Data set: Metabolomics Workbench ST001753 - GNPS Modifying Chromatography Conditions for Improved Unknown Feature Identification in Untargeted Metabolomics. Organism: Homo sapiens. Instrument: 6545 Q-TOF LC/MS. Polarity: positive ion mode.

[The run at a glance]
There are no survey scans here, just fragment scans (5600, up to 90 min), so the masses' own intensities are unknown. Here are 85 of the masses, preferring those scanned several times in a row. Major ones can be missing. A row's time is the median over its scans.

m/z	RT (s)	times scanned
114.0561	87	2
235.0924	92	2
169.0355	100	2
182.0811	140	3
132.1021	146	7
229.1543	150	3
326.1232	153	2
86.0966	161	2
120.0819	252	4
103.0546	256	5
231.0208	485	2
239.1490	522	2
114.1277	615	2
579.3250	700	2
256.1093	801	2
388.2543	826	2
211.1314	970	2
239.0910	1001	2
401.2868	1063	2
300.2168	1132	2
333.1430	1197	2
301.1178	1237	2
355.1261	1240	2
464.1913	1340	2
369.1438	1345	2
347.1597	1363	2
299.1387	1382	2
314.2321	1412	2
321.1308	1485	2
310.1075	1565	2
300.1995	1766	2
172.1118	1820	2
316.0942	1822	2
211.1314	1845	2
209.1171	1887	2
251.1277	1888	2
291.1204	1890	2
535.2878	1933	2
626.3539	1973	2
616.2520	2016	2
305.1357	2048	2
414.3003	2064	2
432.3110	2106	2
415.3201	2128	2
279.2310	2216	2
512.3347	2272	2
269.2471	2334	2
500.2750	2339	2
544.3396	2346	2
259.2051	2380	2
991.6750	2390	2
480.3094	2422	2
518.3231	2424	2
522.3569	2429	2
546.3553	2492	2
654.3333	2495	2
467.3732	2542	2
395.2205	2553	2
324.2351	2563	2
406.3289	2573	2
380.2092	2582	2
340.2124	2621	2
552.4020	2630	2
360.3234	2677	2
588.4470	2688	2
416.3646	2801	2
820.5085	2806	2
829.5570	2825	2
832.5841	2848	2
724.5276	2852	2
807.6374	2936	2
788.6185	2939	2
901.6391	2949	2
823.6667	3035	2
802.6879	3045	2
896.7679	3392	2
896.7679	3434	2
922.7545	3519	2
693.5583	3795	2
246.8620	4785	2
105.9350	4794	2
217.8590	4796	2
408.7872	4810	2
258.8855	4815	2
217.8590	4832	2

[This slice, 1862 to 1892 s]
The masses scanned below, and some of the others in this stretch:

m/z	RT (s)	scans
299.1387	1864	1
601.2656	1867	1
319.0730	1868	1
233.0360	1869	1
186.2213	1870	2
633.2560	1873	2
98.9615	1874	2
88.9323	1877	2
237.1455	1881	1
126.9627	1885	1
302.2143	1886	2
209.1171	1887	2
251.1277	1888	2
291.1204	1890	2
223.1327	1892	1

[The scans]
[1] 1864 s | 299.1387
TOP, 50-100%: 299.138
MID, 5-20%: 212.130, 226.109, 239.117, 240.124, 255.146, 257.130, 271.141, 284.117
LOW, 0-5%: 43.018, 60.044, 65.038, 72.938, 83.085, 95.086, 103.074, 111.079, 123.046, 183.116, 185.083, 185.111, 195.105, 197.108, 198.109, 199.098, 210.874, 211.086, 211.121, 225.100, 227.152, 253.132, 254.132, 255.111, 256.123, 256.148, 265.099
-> Composition C17H19N2O3+; not identified further.
Peak assignments:
  43.018 = C2H3O+
  60.044 = C2H6NO+
  65.038 = C5H5+
  83.085 = C6H11+
  95.086 = C7H11+
  103.074 = C5H11O2+
  111.079 = C7H11O+
  183.116 = C14H15+
  197.108 = C13H13N2+
  211.086 = C13H11N2O+
  225.100 = C14H13N2O+
  227.152 = C15H19N2+
  239.117 = C15H15N2O+
  253.132 = C16H17N2O+
  255.111 = C15H15N2O2+
  257.130 = C15H17N2O2+
  265.099 = C16H13N2O2+
  299.138 = C17H19N2O3+ precursor

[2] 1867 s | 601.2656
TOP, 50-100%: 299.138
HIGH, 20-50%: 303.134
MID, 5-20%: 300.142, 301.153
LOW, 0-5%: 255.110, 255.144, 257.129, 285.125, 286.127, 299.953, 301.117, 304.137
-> Composition C33H37N4O7+; not identified further.
Peak assignments:
  286.127 = C13H20NO6+
  299.138 = C17H19N2O3+
  301.117 = C16H17N2O4+
  301.153 = C17H21N2O3+
  303.134 = C16H19N2O4+

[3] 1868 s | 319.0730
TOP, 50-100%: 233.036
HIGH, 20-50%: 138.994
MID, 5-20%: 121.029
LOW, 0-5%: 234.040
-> Best structure, with high confidence: Fenofibric acid, CC(C)(Oc1ccc(C(=O)c2ccc(Cl)cc2)cc1)C(=O)O (C17H15ClO4, [M+H]+).
Ranked candidates for C17H15ClO4 [M+H]+:
  97% Fenofibric acid, CC(C)(Oc1ccc(C(=O)c2ccc(Cl)cc2)cc1)C(=O)O
  3% none of these
Peak assignments:
  121.029 = C7H5O2+
  138.994 = C7H4ClO+ from *C(=O)c1ccc(Cl)cc1
  233.036 = C13H10ClO2+ from *Oc1ccc(C(=O)c2ccc(Cl)cc2)cc1

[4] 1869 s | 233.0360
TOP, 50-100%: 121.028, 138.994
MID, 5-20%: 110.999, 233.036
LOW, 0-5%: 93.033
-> Likely formula C13H9ClO2 ([M+H]+, ion C13H10ClO2+).
Ranked candidates for C13H9ClO2 [M+H]+:
  7% 4-Chloro-4'-hydroxybenzophenone, O=C(c1ccc(O)cc1)c1ccc(Cl)cc1
  4% (4-chlorophenyl)-(2-hydroxyphenyl)methanone, O=C(c1ccc(Cl)cc1)c1ccccc1O
  89% none of these
Peak assignments:
  110.999 = C6H4Cl+
  121.028 = C7H5O2+
  138.994 = C7H4ClO+
  233.036 = C13H10ClO2+ precursor

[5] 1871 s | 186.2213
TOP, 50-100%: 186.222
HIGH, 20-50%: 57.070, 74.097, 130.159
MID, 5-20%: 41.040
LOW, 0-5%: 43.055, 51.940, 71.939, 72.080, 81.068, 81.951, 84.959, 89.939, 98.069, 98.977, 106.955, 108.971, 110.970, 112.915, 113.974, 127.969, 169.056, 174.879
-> Losses from the precursor: C4H8 to 130.159. Ranked ion formulas (unconfirmed): C12H28N+ 0.74. The first would be C12H27N as [M+H]+. Under C12H28N+: peaks explained: 130.159 C8H20N+, 74.097 C4H12N+, 57.070 C4H9+, 43.055 C3H7+. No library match.

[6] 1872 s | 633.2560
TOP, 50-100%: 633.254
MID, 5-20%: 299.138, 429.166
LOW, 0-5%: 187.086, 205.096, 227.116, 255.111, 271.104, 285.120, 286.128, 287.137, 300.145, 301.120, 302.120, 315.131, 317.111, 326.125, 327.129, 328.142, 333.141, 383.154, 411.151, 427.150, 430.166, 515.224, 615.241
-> Tentative composition C33H37N4O9+.
Peak assignments:
  205.096 = C11H13N2O2+
  255.111 = C15H15N2O2+
  286.128 = C13H20NO6+
  299.138 = C17H19N2O3+
  300.145 = C14H22NO6+
  327.129 = C13H19N4O6+
  333.141 = C12H21N4O7+
  411.151 = C17H23N4O8+
  615.241 = C33H35N4O8+
  633.254 = C33H37N4O9+ precursor

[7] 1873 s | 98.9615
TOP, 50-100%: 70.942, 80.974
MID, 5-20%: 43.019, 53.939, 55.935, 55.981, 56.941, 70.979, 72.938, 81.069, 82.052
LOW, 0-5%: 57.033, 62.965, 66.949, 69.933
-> Likely inorganic or metal-containing ion.

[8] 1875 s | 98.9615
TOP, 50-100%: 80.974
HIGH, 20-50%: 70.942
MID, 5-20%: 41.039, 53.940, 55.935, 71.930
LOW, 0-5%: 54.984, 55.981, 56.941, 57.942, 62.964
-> Likely inorganic or metal-containing ion.

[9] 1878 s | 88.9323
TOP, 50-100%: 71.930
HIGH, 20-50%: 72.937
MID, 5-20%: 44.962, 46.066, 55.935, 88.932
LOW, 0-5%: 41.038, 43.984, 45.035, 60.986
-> Likely inorganic or metal-containing ion.

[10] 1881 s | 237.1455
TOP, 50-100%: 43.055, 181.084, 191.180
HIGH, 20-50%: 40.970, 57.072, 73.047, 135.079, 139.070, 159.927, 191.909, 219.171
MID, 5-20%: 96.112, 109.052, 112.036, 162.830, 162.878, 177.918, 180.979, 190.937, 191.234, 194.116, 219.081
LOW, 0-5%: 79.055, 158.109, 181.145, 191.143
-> Losses from the precursor: C4H8 to 181.084. Small ions: 43.055 C3H7+. Formula: undetermined. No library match.

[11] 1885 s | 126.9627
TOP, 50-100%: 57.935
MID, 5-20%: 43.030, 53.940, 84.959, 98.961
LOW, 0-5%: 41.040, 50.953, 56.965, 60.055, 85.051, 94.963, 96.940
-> Likely inorganic or metal-containing ion.

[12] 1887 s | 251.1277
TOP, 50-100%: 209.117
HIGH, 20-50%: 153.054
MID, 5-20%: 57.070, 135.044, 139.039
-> Likely formula C14H18O4 ([M+H]+, ion C14H19O4+).
Peak assignments:
  57.070 = C4H9+
  135.044 = C8H7O2+
  139.039 = C7H7O3+
  153.054 = C8H9O3+
  209.117 = C12H17O3+

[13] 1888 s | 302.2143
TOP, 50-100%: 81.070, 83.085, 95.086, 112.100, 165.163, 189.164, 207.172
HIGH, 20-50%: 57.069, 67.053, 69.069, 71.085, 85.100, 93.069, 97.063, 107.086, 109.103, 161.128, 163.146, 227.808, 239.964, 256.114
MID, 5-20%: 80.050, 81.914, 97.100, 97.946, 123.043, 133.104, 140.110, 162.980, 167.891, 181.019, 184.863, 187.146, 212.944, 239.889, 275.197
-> Tentative composition C16H32NO2S+. A better scan would help confirm this.
Peak assignments:
  57.069 = C4H9+
  67.053 = C5H7+
  69.069 = C5H9+
  71.085 = C5H11+
  80.050 = C5H6N+
  81.070 = C6H9+
  83.085 = C6H11+
  85.100 = C6H13+
  93.069 = C7H9+
  95.086 = C7H11+
  97.100 = C7H13+
  107.086 = C8H11+
  123.043 = C7H7O2+
  133.104 = C7H17S+
  165.163 = C12H21+
  189.164 = C14H21+

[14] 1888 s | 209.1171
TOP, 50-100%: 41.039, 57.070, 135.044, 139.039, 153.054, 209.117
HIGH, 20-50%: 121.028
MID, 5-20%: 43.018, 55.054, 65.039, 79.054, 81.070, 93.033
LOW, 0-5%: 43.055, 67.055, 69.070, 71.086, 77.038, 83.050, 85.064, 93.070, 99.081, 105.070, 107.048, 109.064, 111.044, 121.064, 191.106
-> Composition C12H17O3+; not identified further.
Peak assignments:
  41.039 = C3H5+
  43.018 = C2H3O+
  55.054 = C4H7+
  57.070 = C4H9+
  65.039 = C5H5+
  69.070 = C5H9+
  79.054 = C6H7+
  81.070 = C6H9+
  93.033 = C6H5O+
  93.070 = C7H9+
  99.081 = C6H11O+
  121.028 = C7H5O2+
  135.044 = C8H7O2+
  139.039 = C7H7O3+
  153.054 = C8H9O3+
  209.117 = C12H17O3+ precursor

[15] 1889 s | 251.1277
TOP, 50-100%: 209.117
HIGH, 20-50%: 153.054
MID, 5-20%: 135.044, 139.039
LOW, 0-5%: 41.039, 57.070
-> Likely formula C14H18O4 ([M+H]+, ion C14H19O4+).
Peak assignments:
  57.070 = C4H9+
  135.044 = C8H7O2+
  139.039 = C7H7O3+
  153.054 = C8H9O3+
  209.117 = C12H17O3+

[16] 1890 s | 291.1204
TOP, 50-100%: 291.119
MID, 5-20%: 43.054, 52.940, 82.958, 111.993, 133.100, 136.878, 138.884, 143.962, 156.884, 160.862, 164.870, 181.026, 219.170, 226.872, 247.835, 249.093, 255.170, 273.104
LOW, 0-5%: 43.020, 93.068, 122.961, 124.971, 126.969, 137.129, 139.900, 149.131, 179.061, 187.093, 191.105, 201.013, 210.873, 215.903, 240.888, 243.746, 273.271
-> Tentative composition C14H20NaO5+. This ion alone may not settle the call.

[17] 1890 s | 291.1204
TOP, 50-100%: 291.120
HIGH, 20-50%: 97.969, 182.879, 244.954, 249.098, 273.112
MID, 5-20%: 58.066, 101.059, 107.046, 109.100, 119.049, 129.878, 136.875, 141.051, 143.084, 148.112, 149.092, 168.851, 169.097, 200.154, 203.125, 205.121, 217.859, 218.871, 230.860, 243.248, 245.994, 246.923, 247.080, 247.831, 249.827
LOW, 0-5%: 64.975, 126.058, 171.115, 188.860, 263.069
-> Tentative composition C14H20NaO5+.

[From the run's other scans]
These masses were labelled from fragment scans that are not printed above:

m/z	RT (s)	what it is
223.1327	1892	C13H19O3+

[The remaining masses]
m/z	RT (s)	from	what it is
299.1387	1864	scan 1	C17H19N2O3+
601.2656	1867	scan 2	C33H37N4O7+
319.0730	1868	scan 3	Fenofibric acid, C17H15ClO4 [M+H]+
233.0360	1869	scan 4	probably C13H9ClO2 [M+H]+
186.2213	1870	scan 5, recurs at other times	not assigned (perhaps background, or a peak's tail)
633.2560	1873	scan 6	tentatively C33H37N4O9+
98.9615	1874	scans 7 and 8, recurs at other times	probably an inorganic or metal-containing ion (perhaps background, or a peak's tail)
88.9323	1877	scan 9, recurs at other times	probably an inorganic or metal-containing ion (perhaps background, or a peak's tail)
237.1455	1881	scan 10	not assigned
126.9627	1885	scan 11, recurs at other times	probably an inorganic or metal-containing ion (perhaps background, or a peak's tail)
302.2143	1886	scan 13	tentatively C16H32NO2S+
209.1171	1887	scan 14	C12H17O3+
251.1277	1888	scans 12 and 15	probably C14H18O4 [M+H]+
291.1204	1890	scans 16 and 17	tentatively C14H20NaO5+